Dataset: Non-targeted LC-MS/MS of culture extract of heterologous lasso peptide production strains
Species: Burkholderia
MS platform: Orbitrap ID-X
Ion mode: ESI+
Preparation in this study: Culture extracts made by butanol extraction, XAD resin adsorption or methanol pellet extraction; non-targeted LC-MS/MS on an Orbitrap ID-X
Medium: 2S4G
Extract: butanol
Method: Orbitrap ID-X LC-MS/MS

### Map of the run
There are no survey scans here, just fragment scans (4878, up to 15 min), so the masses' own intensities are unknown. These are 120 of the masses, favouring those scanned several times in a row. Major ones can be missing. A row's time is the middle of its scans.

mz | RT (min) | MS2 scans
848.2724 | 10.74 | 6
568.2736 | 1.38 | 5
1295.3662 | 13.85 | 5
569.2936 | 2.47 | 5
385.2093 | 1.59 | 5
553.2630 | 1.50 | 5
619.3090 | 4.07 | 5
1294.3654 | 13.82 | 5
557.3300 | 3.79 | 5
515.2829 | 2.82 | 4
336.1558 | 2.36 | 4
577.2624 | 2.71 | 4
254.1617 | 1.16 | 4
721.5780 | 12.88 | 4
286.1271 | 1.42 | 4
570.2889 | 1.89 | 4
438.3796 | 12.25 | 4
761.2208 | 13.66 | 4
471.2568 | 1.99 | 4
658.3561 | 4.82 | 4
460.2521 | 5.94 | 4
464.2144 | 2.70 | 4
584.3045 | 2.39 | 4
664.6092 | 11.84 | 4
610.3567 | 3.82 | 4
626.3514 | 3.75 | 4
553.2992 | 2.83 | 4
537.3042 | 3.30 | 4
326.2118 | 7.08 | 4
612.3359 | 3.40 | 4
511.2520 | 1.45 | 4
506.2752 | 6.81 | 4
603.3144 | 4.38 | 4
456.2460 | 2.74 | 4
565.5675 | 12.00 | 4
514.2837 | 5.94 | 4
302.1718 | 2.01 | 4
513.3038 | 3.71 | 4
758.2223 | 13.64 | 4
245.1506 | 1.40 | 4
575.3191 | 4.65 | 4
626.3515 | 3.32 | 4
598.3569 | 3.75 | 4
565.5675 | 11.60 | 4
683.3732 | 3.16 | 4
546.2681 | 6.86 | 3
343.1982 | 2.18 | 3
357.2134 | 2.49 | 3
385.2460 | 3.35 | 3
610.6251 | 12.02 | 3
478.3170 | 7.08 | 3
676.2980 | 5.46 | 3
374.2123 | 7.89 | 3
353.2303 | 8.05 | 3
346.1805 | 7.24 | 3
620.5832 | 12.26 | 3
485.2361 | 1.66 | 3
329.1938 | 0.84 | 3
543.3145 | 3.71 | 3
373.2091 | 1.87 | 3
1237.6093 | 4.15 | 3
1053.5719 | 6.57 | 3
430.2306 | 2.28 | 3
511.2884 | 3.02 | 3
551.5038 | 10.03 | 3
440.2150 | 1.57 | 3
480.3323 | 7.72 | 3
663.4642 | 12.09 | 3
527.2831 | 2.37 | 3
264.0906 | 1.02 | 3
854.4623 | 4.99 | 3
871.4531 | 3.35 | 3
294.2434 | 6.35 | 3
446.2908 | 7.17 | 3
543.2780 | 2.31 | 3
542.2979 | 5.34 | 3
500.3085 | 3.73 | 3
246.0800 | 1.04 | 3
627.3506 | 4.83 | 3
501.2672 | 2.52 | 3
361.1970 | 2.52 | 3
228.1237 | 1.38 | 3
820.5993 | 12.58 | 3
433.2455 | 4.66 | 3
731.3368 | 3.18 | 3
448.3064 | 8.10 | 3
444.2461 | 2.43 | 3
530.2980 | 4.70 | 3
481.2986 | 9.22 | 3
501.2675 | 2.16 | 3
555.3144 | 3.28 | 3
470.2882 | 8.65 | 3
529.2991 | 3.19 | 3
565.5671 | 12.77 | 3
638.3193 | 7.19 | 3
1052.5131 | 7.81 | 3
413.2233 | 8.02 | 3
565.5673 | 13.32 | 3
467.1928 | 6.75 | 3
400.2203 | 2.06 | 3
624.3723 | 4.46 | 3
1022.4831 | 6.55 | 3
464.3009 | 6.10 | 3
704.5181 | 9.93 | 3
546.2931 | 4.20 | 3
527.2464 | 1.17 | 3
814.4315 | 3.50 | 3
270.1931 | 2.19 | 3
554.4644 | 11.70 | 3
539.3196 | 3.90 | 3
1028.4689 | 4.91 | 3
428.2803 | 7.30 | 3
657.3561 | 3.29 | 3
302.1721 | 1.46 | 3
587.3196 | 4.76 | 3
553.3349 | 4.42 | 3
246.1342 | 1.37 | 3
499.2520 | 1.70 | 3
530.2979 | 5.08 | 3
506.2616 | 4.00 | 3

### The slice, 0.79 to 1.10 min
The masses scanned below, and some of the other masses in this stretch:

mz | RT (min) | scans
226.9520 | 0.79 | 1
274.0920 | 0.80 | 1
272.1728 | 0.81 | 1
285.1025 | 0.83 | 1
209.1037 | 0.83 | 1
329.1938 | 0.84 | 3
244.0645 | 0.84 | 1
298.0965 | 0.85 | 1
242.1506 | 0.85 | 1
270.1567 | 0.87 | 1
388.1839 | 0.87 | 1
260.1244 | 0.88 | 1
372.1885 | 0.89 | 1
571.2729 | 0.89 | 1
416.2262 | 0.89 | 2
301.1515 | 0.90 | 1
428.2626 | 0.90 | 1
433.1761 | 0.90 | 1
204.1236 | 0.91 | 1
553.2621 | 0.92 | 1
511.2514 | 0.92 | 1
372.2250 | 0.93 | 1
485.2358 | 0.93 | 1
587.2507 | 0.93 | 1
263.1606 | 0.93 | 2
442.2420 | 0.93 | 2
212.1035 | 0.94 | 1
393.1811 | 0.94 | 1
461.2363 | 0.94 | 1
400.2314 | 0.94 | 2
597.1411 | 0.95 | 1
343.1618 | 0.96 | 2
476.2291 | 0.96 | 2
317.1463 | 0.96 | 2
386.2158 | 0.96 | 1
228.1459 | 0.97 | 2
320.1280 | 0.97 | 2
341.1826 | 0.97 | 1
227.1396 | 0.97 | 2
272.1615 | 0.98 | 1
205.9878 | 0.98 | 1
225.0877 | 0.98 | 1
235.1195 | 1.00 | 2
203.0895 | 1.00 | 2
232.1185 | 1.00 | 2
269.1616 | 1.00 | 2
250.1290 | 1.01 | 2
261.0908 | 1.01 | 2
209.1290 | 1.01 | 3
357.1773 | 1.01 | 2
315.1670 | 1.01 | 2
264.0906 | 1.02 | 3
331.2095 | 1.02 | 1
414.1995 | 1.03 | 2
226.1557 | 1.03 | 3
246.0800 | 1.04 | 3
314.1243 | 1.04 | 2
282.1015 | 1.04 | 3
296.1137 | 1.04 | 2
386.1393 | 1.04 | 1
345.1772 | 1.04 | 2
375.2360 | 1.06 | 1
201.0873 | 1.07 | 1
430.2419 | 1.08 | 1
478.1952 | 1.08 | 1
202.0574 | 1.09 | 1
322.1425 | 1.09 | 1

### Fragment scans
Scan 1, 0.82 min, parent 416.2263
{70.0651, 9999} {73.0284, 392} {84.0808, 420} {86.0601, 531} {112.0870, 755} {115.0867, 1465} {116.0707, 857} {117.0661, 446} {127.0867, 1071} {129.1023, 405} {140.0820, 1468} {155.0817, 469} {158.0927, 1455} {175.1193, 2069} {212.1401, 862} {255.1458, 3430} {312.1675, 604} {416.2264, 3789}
C16H30N7O6+; most likely C16H29N7O6 as [M+H]+. No structure assigned. (p = 0.98). Likely class: Polypeptides.
Assigned peaks:
70.0651 = C4H8N+
84.0808 = C5H10N+
86.0601 = C4H8NO+
112.0870 = C5H10N3+
115.0867 = C5H11N2O+
116.0707 = C5H10NO2+
117.0661 = C4H9N2O2+
127.0867 = C6H11N2O+
129.1023 = C6H13N2O+
140.0820 = C6H10N3O+
155.0817 = C7H11N2O2+
158.0927 = C6H12N3O2+
175.1193 = C6H15N4O2+
212.1401 = C10H18N3O2+
255.1458 = C11H19N4O3+
312.1675 = C13H22N5O4+
416.2264 = precursor

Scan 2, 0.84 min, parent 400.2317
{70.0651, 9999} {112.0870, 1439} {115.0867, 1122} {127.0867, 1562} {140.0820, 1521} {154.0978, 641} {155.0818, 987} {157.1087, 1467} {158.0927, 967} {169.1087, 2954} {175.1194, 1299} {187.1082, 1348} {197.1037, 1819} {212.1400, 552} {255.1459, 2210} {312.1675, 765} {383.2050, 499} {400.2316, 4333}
C16H30N7O5+; most likely C16H29N7O5 as [M+H]+. No structure assigned. (p = 0.93). Likely class: Polypeptides.
Assigned peaks:
70.0651 = C4H8N+
112.0870 = C5H10N3+
115.0867 = C5H11N2O+
127.0867 = C6H11N2O+
140.0820 = C6H10N3O+
154.0978 = C7H12N3O+
155.0818 = C7H11N2O2+
157.1087 = C6H13N4O+
158.0927 = C6H12N3O2+
169.1087 = C7H13N4O+
175.1194 = C6H15N4O2+
187.1082 = C8H15N2O3+
197.1037 = C8H13N4O2+
212.1400 = C10H18N3O2+
255.1459 = C11H19N4O3+
312.1675 = C13H22N5O4+
383.2050 = C16H27N6O5+
400.2316 = precursor

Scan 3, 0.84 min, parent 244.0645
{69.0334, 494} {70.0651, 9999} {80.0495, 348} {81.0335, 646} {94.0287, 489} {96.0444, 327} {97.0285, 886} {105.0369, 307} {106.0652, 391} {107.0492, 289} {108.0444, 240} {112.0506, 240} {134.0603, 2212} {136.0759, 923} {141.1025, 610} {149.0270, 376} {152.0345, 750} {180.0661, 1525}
Formula candidates: C10H14NO4S+, score 0.77. If right, neutral C10H13NO4S, [M+H]+. Assuming C10H14NO4S+: fragment formulas: 180.0661 C9H10NO3+, 152.0345 C7H6NO3+, 136.0759 C8H10NO+, 134.0603 C8H8NO+, 97.0285 C5H5O2+, 94.0287 C5H4NO+, 81.0335 C5H5O+, 70.0651 C4H8N+, 69.0334 C4H5O+. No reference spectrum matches.

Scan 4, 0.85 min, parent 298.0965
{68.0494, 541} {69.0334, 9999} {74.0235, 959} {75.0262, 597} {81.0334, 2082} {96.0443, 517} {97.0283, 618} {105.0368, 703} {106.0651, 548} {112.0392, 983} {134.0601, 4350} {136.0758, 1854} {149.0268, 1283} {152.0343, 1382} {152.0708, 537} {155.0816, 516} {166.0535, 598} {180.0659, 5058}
C10H20NO7S+; most likely C10H19NO7S as [M+H]+. No structure assigned. (p = 0.75). Likely class: Carboxylic acids and derivatives.
Assigned peaks:
68.0494 = C4H6N+
69.0334 = C4H5O+
74.0235 = C2H4NO2+
75.0262 = C3H7S+
81.0334 = C5H5O+
96.0443 = C5H6NO+
97.0283 = C5H5O2+
105.0368 = C4H9OS+
106.0651 = C7H8N+
112.0392 = C5H6NO2+
134.0601 = C8H8NO+
136.0758 = C8H10NO+
149.0268 = C5H9O3S+
152.0343 = C7H6NO3+
152.0708 = C8H10NO2+
166.0535 = C5H12NO3S+
180.0659 = C9H10NO3+

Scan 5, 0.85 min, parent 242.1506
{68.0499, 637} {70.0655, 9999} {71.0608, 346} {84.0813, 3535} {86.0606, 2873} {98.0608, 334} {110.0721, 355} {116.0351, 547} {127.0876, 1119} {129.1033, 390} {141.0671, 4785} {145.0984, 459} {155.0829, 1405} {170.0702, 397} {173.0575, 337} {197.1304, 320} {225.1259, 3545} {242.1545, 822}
C11H20N3O3+; most likely C11H19N3O3 as [M+H]+. No structure assigned. (p = 0.85). Likely class: Carboxylic acids and derivatives.
Assigned peaks:
68.0499 = C4H6N+
70.0655 = C4H8N+
84.0813 = C5H10N+
86.0606 = C4H8NO+
116.0351 = C4H6NO3+
127.0876 = C6H11N2O+
Structure candidates for C11H19N3O3 [M+H]+, most likely first:
NCCCCC1NC(=O)C2CC(O)CN2C1=O (in silico), p=12%
not listed, p=88%

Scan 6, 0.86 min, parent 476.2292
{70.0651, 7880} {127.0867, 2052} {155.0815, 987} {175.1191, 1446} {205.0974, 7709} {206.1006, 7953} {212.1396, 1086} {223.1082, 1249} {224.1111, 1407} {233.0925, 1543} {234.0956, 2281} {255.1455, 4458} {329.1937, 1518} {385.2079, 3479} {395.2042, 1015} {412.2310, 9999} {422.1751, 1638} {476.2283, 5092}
C18H34N7O6S+; most likely C18H33N7O6S as [M+H]+. No structure assigned. (p = 0.91). Likely class: Polypeptides. A better scan would help confirm this.
Assigned peaks:
70.0651 = C4H8N+
127.0867 = C6H11N2O+
155.0815 = C7H11N2O2+
175.1191 = C6H15N4O2+
205.0974 = C11H13N2O2+
212.1396 = C10H18N3O2+
223.1082 = C11H15N2O3+
233.0925 = C12H13N2O3+
255.1455 = C11H19N4O3+
329.1937 = C13H25N6O4+
385.2079 = C17H29N4O6+
395.2042 = C17H27N6O5+
412.2310 = C17H30N7O5+
422.1751 = C18H26N6O4S+•
476.2283 = precursor

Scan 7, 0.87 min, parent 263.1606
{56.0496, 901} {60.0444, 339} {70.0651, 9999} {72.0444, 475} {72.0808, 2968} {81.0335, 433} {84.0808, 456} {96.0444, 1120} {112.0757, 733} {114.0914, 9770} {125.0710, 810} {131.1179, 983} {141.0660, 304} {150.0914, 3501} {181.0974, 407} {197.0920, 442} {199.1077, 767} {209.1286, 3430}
C11H23N2O5+; most likely C11H22N2O5 as [M+H]+. No structure assigned. (p = 0.86).
Assigned peaks:
56.0496 = C3H6N+
70.0651 = C4H8N+
72.0444 = C3H6NO+
72.0808 = C4H10N+
81.0335 = C5H5O+
84.0808 = C5H10N+
96.0444 = C5H6NO+
112.0757 = C6H10NO+
114.0914 = C6H12NO+
125.0710 = C6H9N2O+
131.1179 = C6H15N2O+
150.0914 = C9H12NO+
181.0974 = C9H13N2O2+
197.0920 = C9H13N2O3+
199.1077 = C9H15N2O3+
209.1286 = C11H17N2O2+

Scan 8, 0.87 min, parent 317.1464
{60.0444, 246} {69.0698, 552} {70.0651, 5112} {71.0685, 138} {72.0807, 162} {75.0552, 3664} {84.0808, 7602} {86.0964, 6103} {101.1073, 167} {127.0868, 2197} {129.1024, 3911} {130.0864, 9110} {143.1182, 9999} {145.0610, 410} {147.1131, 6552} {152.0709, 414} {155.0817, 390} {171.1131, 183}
Ion formula probably C12H21N4O6+. (p = 0.51).
Assigned peaks:
69.0698 = C5H9+
70.0651 = C4H8N+
75.0552 = C2H7N2O+
84.0808 = C5H10N+
86.0964 = C5H12N+
127.0868 = C6H11N2O+
129.1024 = C6H13N2O+
130.0864 = C6H12NO2+
143.1182 = C7H15N2O+
145.0610 = C5H9N2O3+
147.1131 = C6H15N2O2+
152.0709 = C8H10NO2+

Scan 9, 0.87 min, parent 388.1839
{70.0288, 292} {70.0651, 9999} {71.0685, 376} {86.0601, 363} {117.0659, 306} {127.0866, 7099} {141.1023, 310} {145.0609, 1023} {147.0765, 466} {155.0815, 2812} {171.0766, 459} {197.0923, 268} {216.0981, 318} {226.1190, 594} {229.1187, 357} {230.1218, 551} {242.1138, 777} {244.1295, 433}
C15H26N5O7+; most likely C15H25N5O7 as [M+H]+. No structure assigned. (p = 0.78). Likely class: Polypeptides.
Assigned peaks:
70.0651 = C4H8N+
127.0866 = C6H11N2O+
145.0609 = C5H9N2O3+
147.0765 = C5H11N2O3+
155.0815 = C7H11N2O2+
171.0766 = C7H11N2O3+
226.1190 = C10H16N3O3+
242.1138 = C10H16N3O4+
244.1295 = C10H18N3O4+

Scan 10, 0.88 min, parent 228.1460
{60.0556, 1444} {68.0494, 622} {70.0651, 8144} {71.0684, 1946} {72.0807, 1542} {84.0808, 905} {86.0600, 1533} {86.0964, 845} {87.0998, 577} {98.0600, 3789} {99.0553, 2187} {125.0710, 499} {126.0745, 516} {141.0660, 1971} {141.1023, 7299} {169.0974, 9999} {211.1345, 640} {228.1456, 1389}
C9H18N5O2+; most likely C9H17N5O2 as [M+H]+. No structure assigned. (p = 0.92). Likely class: Carboxylic acids and derivatives. A better scan would help confirm this.
Assigned peaks:
68.0494 = C4H6N+
70.0651 = C4H8N+
72.0807 = C4H10N+
84.0808 = C5H10N+
86.0600 = C4H8NO+
86.0964 = C5H12N+
98.0600 = C5H8NO+
99.0553 = C4H7N2O+
125.0710 = C6H9N2O+
141.0660 = C6H9N2O2+
141.1023 = C7H13N2O+
169.0974 = C8H13N2O2+
228.1456 = precursor

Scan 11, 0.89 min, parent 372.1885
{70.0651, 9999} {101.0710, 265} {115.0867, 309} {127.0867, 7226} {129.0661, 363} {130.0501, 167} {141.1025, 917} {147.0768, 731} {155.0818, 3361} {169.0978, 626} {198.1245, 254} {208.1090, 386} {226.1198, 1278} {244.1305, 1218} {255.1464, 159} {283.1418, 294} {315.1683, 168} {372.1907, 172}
C15H26N5O6+; most likely C15H25N5O6 as [M+H]+. No structure assigned. (p = 1.00). Likely class: Polypeptides.
Assigned peaks:
70.0651 = C4H8N+
127.0867 = C6H11N2O+
141.1025 = C7H13N2O+
147.0768 = C5H11N2O3+
155.0818 = C7H11N2O2+
169.0978 = C8H13N2O2+
226.1198 = C12H18O4+•
372.1907 = precursor
Structure candidates for C15H25N5O6 [M+H]+, most likely first:
CC(NC(=O)CNC(=O)C(C)NC(=O)C1CCCN1C(=O)CN)C(=O)O, p=47%
not listed, p=53%

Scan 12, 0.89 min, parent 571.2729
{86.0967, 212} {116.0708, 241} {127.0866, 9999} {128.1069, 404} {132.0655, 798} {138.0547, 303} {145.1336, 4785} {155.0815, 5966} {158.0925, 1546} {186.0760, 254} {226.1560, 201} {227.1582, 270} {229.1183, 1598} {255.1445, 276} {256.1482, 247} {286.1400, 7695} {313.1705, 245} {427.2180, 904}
Ion formula probably C24H39N6O10+. Another ion of the same compound would help confirm this. (p = 0.78).
Assigned peaks:
127.0866 = C6H11N2O+
128.1069 = C7H14NO+
132.0655 = C5H10NO3+
145.1336 = C7H17N2O+
155.0815 = C7H11N2O2+
158.0925 = C6H12N3O2+
229.1183 = C10H17N2O4+
286.1400 = C12H20N3O5+
427.2180 = C19H31N4O7+

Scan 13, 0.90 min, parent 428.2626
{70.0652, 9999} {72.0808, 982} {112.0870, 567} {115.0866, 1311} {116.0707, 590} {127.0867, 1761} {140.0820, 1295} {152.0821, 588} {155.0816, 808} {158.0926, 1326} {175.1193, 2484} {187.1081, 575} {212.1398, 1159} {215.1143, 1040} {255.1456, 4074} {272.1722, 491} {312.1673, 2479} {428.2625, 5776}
C18H34N7O5+; most likely C18H33N7O5 as [M+H]+. No structure assigned. (p = 0.95). Likely class: Polypeptides.
Assigned peaks:
70.0652 = C4H8N+
72.0808 = C4H10N+
112.0870 = C5H10N3+
115.0866 = C5H11N2O+
116.0707 = C5H10NO2+
127.0867 = C6H11N2O+
140.0820 = C6H10N3O+
152.0821 = C7H10N3O+
155.0816 = C7H11N2O2+
158.0926 = C6H12N3O2+
175.1193 = C6H15N4O2+
187.1081 = C8H15N2O3+
212.1398 = C10H18N3O2+
215.1143 = C8H15N4O3+
255.1456 = C11H19N4O3+
272.1722 = C11H22N5O3+
312.1673 = C13H22N5O4+
428.2625 = precursor
Structure candidates for C18H33N7O5 [M+H]+, most likely first:
CC(C)C(N)C(=O)NCC(=O)N1CCCC1C(=O)NC(CCCNC(=N)N)C(=O)O (in silico), p=11%
not listed, p=89%

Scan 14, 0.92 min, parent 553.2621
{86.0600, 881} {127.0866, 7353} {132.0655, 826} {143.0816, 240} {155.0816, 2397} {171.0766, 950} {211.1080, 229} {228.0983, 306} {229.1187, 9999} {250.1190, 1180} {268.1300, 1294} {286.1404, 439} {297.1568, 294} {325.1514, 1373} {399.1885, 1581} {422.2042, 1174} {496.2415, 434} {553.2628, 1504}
[M+H]+ of C24H36N6O9; a weak lead is NCC(=O)N1CCCC1C(=O)N1CC(O)CC1C(=O)NCC(=O)N1CCCC1C(=O)N1CC(O)CC1C(=O)O or something close to it. (p = 0.55). Likely class: Carboxylic acids and derivatives.
Assigned peaks:
86.0600 = C4H8NO+
127.0866 = C6H11N2O+
132.0655 = C5H10NO3+
155.0816 = C7H11N2O2+
171.0766 = C7H11N2O3+
229.1187 = C10H17N2O4+
250.1190 = C12H16N3O3+
268.1300 = C12H18N3O4+
286.1404 = C12H20N3O5+
325.1514 = C14H21N4O5+
399.1885 = C17H27N4O7+
422.2042 = C19H28N5O6+
496.2415 = C22H34N5O8+
553.2628 = precursor

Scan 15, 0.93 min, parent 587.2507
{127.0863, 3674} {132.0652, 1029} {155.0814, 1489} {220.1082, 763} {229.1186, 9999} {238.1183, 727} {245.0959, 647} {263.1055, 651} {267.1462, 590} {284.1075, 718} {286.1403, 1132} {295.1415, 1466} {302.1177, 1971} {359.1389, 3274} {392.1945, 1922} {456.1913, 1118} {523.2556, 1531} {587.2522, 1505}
By mass alone: 155.0814 C7H11N2O2+, 132.0652 C5H10NO3+. Formula candidates: C32H35N4O7+, score 0.08. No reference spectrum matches.

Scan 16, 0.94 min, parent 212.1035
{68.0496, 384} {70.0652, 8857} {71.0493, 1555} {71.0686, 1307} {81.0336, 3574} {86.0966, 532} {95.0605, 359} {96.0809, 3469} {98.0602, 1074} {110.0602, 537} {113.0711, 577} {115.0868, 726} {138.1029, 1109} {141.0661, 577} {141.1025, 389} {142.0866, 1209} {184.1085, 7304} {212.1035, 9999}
Ion formula probably C9H14N3O3+. (p = 0.78).
Assigned peaks:
68.0496 = C4H6N+
70.0652 = C4H8N+
71.0493 = C4H7O+
81.0336 = C5H5O+
86.0966 = C5H12N+
95.0605 = C5H7N2+
96.0809 = C6H10N+
98.0602 = C5H8NO+
110.0602 = C6H8NO+
113.0711 = C5H9N2O+
115.0868 = C5H11N2O+
138.1029 = C7H12N3+
141.0661 = C6H9N2O2+
141.1025 = C7H13N2O+
142.0866 = C7H12NO2+
184.1085 = C8H14N3O2+
212.1035 = precursor

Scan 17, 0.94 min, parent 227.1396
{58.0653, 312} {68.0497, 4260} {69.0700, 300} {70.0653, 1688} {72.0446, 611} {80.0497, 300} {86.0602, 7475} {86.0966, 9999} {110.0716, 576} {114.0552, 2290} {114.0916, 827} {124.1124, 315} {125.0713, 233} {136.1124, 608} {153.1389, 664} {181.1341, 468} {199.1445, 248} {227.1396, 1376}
Formula C11H18N2O3, ion [M+H]+. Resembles cyclo(L-Leu-L-4-Hyp) (CC(C)CC1NC(=O)C2CC(O)CN2C1=O) but not peak for peak; possibly an isomer. (Organic acids and derivatives / Carboxylic acids and derivatives).
Assigned peaks:
58.0653 = C3H8N+
68.0497 = C4H6N+
69.0700 = C5H9+
70.0653 = C4H8N+
72.0446 = C3H6NO+
80.0497 = C5H6N+
86.0602 = C4H8NO+
86.0966 = C5H12N+
114.0552 = C5H8NO2+
114.0916 = C6H12NO+
124.1124 = C8H14N+
136.1124 = C9H14N+
153.1389 = C9H17N2+
181.1341 = C10H17N2O+
199.1445 = C10H19N2O2+
227.1396 = precursor

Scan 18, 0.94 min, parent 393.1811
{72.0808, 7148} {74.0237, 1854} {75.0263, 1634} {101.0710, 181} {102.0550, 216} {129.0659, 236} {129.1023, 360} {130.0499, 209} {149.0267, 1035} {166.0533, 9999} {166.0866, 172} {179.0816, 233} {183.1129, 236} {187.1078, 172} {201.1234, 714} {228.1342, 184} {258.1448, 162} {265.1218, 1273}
Ion formula probably C15H29N4O6S+. (p = 0.85).
Assigned peaks:
72.0808 = C4H10N+
74.0237 = C2H4NO2+
75.0263 = C3H7S+
149.0267 = C5H9O3S+
166.0533 = C5H12NO3S+
201.1234 = C9H17N2O3+
265.1218 = C10H21N2O4S+

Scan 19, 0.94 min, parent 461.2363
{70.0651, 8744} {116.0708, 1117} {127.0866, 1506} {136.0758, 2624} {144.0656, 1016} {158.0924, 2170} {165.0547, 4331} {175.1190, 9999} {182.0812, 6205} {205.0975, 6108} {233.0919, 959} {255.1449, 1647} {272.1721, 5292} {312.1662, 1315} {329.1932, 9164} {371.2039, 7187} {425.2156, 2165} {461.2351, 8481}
Neutral losses: 2 H2O to 425.2156, C5H8O4 to 329.1932. By mass alone: 158.0924 C6H12N3O2+, 144.0656 C6H10NO3+, 136.0758 C8H10NO+, 127.0866 C6H11N2O+, 116.0708 C5H10NO2+, 70.0651 C4H8N+. Formula candidates: C18H33N6O8+, score 0.26. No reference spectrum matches.

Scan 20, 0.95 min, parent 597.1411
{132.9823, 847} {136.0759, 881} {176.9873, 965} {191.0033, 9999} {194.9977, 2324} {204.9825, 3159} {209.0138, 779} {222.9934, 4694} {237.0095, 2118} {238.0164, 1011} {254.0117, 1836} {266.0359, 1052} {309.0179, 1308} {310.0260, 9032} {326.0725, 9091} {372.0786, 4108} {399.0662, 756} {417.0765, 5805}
Neutral losses: C6H12O6 to 417.0765. By mass alone: 136.0759 C8H10NO+. No confident formula. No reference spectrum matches.

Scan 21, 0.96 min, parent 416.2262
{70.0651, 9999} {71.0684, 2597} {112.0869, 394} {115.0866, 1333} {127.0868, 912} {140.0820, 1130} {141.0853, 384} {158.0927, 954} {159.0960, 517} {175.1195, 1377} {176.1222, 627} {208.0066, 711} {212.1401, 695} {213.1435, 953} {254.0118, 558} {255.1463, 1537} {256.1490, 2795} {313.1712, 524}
C16H30N7O6+; most likely C16H29N7O6 as [M+H]+. No structure assigned. (p = 0.84). Likely class: Polypeptides. A better scan would help confirm this.
Assigned peaks:
70.0651 = C4H8N+
115.0866 = C5H11N2O+
127.0868 = C6H11N2O+
140.0820 = C6H10N3O+
158.0927 = C6H12N3O2+
175.1195 = C6H15N4O2+
212.1401 = C10H18N3O2+
255.1463 = C11H19N4O3+

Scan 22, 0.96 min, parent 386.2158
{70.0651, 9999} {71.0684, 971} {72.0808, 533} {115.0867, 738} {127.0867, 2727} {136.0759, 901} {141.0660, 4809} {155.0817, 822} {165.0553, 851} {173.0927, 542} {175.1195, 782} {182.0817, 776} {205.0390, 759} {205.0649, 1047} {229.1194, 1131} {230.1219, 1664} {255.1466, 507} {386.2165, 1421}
By mass alone: 155.0817 C7H11N2O2+, 141.0660 C6H9N2O2+, 136.0759 C8H10NO+, 127.0867 C6H11N2O+, 115.0867 C5H11N2O+, 72.0808 C4H10N+, 70.0651 C4H8N+. No confident formula. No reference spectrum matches.

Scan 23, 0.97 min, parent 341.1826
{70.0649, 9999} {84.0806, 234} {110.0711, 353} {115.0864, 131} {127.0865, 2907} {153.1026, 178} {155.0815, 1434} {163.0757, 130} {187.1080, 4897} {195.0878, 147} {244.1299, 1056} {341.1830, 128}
Likely CC(NC(=O)C1CCCN1C(=O)CNC(=O)C1CCCN1)C(=O)O or a close isomer (C15H24N4O5, [M+H]+). (p = 0.76). Likely class: Polypeptides.
Assigned peaks:
70.0649 = C4H8N+
127.0865 = C6H11N2O+
155.0815 = C7H11N2O2+
187.1080 = C8H15N2O3+
244.1299 = C10H18N3O4+
341.1830 = precursor

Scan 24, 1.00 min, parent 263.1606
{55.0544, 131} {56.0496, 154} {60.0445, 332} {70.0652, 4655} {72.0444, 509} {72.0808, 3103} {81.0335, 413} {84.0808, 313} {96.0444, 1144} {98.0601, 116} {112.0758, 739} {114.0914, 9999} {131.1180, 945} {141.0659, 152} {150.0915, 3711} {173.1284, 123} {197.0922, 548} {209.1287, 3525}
C11H23N2O5+; most likely C11H22N2O5 as [M+H]+. No structure assigned. (p = 0.86).
Assigned peaks:
70.0652 = C4H8N+
72.0444 = C3H6NO+
72.0808 = C4H10N+
81.0335 = C5H5O+
96.0444 = C5H6NO+
112.0758 = C6H10NO+
114.0914 = C6H12NO+
131.1180 = C6H15N2O+
150.0915 = C9H12NO+
197.0922 = C9H13N2O3+
209.1287 = C11H17N2O2+

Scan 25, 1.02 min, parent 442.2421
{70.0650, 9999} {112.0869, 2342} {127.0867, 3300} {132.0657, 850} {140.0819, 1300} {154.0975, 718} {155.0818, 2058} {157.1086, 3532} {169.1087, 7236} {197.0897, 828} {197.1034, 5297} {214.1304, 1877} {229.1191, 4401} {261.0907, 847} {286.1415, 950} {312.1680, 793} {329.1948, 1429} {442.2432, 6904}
C18H32N7O6+; most likely C18H31N7O6 as [M+H]+. No structure assigned. (p = 0.99). Likely class: Polypeptides.
Assigned peaks:
70.0650 = C4H8N+
112.0869 = C5H10N3+
127.0867 = C6H11N2O+
132.0657 = C5H10NO3+
140.0819 = C6H10N3O+
154.0975 = C7H12N3O+
155.0818 = C7H11N2O2+
157.1086 = C6H13N4O+
169.1087 = C7H13N4O+
197.1034 = C8H13N4O2+
214.1304 = C8H16N5O2+
442.2432 = precursor

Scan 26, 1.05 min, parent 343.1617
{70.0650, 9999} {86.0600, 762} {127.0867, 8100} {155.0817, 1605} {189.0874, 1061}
C14H23N4O6+; most likely C14H22N4O6 as [M+H]+. No structure assigned. (p = 1.00). Likely class: Carboxylic acids and derivatives.
Assigned peaks:
70.0650 = C4H8N+
86.0600 = C4H8NO+
127.0867 = C6H11N2O+
155.0817 = C7H11N2O2+
189.0874 = C7H13N2O4+
Structure candidates for C14H22N4O6 [M+H]+, most likely first:
NCC(=O)N1CCCC1C(=O)N1CC(O)CC1C(=O)NCC(=O)O (in silico), p=20%
not listed, p=80%

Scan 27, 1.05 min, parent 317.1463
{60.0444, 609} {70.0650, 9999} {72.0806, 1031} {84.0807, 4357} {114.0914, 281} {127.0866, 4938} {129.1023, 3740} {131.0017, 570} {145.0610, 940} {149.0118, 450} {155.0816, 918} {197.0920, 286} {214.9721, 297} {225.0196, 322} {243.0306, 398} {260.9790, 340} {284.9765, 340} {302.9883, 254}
C12H21N4O6+; most likely C12H20N4O6 as [M+H]+. No structure assigned. (p = 0.96). Likely class: Polypeptides.
Assigned peaks:
60.0444 = C2H6NO+
70.0650 = C4H8N+
72.0806 = C4H10N+
84.0807 = C5H10N+
127.0866 = C6H11N2O+
129.1023 = C6H13N2O+
145.0610 = C5H9N2O3+
155.0816 = C7H11N2O2+
Structure candidates for C12H20N4O6 [M+H]+, most likely first:
NCC(=O)N1CCCC1C(=O)NC(CO)C(=O)NCC(=O)O (in silico), p=14%
not listed, p=86%

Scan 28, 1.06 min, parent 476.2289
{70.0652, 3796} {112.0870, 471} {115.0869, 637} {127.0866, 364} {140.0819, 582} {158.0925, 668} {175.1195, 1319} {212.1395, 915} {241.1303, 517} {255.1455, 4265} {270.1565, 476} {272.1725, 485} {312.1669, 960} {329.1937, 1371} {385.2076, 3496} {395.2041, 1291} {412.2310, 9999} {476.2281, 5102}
C18H34N7O6S+; most likely C18H33N7O6S as [M+H]+. No structure assigned. (p = 1.00). Likely class: Polypeptides.
Assigned peaks:
70.0652 = C4H8N+
112.0870 = C5H10N3+
115.0869 = C5H11N2O+
140.0819 = C6H10N3O+
158.0925 = C6H12N3O2+
175.1195 = C6H15N4O2+
212.1395 = C10H18N3O2+
241.1303 = C10H17N4O3+
255.1455 = C11H19N4O3+
270.1565 = C11H20N5O3+
272.1725 = C11H22N5O3+
312.1669 = C13H22N5O4+
329.1937 = C13H25N6O4+
385.2076 = C17H29N4O6+
395.2041 = C17H27N6O5+
412.2310 = C17H30N7O5+
476.2281 = precursor

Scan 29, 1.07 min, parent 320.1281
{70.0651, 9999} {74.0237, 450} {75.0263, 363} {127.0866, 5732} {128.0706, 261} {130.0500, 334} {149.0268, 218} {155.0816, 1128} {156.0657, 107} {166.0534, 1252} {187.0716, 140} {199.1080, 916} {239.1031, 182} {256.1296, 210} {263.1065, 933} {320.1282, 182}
C12H22N3O5S+; most likely C12H21N3O5S as [M+H]+. No structure assigned. (p = 1.00). Likely class: Polypeptides.
Assigned peaks:
70.0651 = C4H8N+
74.0237 = C2H4NO2+
127.0866 = C6H11N2O+
155.0816 = C7H11N2O2+
166.0534 = C5H12NO3S+
199.1080 = C9H15N2O3+
263.1065 = C10H19N2O4S+
320.1282 = precursor
Structure candidates for C12H21N3O5S [M+H]+, most likely first:
CS(=O)CCC(NC(=O)C1CCCN1C(=O)CN)C(=O)O (in silico), p=22%
not listed, p=78%

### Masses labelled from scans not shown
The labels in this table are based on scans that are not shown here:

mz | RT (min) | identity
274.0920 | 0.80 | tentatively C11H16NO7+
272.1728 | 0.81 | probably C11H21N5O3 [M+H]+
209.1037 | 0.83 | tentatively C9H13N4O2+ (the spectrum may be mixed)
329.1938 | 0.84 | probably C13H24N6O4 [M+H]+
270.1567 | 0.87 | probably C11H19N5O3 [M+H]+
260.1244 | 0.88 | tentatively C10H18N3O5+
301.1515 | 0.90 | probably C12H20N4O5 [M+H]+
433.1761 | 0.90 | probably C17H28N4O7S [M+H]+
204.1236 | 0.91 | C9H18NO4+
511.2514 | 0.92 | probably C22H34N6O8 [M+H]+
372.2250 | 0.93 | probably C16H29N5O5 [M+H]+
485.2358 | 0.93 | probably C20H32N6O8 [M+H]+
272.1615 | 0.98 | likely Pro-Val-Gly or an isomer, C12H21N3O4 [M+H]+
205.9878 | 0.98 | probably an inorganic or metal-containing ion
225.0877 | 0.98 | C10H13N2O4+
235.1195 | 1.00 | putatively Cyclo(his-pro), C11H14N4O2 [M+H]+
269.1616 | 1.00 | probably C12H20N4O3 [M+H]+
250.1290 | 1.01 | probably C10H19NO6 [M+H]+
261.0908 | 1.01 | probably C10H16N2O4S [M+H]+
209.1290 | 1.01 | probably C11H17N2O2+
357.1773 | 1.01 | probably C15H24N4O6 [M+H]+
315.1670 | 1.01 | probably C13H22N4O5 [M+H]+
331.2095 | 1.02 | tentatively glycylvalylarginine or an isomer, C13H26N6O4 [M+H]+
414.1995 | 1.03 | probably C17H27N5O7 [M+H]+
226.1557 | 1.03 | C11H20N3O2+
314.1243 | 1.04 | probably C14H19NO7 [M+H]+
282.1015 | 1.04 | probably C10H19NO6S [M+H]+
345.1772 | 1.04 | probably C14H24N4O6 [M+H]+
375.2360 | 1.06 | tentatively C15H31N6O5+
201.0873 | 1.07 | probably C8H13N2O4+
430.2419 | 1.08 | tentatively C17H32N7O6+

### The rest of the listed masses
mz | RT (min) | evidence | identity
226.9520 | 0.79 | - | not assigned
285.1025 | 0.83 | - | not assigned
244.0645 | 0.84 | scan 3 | not assigned
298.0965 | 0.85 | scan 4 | probably C10H19NO7S [M+H]+
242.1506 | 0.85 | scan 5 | probably C11H19N3O3 [M+H]+
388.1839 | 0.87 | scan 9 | probably C15H25N5O7 [M+H]+
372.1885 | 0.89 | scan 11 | probably C15H25N5O6 [M+H]+
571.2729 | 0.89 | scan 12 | tentatively C24H39N6O10+
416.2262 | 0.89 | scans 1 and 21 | probably C16H29N7O6 [M+H]+
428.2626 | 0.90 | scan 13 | probably C18H33N7O5 [M+H]+
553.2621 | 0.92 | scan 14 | tentatively NCC(=O)N1CCCC1C(=O)N1CC(O)CC1C(=O)NCC(=O)N1CCCC1C(=O)N1CC(O)CC1C(=O)O or an isomer, C24H36N6O9 [M+H]+
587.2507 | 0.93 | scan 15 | not assigned
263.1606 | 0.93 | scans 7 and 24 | probably C11H22N2O5 [M+H]+
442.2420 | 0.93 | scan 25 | probably C18H31N7O6 [M+H]+
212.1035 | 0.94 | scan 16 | tentatively C9H14N3O3+
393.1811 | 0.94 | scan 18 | tentatively C15H29N4O6S+
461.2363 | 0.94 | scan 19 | not assigned
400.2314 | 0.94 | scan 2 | probably C16H29N7O5 [M+H]+
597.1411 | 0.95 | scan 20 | not assigned
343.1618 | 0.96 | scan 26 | probably C14H22N4O6 [M+H]+
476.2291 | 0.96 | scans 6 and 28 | probably C18H33N7O6S [M+H]+
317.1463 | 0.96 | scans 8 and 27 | probably C12H20N4O6 [M+H]+
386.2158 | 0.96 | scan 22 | not assigned
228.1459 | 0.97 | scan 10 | probably C9H17N5O2 [M+H]+
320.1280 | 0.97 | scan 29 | probably C12H21N3O5S [M+H]+
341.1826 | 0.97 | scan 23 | likely CC(NC(=O)C1CCCN1C(=O)CNC(=O)C1CCCN1)C(=O)O or an isomer, C15H24N4O5 [M+H]+
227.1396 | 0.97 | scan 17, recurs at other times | tentatively cyclo(L-Leu-L-4-Hyp) or an isomer, C11H18N2O3 [M+H]+ (perhaps background, or a peak's tail)
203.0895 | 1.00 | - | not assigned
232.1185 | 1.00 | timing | probably [M+H-H2O]+ of the molecule that gives 250.1290 (C10H19NO6)
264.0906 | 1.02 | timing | probably [M+H-H2O]+ of the molecule that gives 282.1015 (C10H19NO6S)
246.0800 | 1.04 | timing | probably [M+H-2H2O]+ of the molecule that gives 282.1015 (C10H19NO6S)
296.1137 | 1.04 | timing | probably [M+H-H2O]+ of the molecule that gives 314.1243 (C14H19NO7)
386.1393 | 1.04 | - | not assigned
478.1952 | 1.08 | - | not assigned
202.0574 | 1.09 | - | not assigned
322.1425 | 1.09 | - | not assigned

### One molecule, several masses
- At 1.01 min, 2 masses probably come from one molecule, C10H19NO6: 250.1290 [M+H]+ and 232.1185 [M+H-H2O]+.
- At 1.04 min, 2 masses probably come from one molecule, C14H19NO7: 314.1243 [M+H]+ and 296.1137 [M+H-H2O]+.
- At 1.04 min, 3 masses probably come from one molecule, C10H19NO6S: 282.1015 [M+H]+, 264.0906 [M+H-H2O]+ and 246.0800 [M+H-2H2O]+.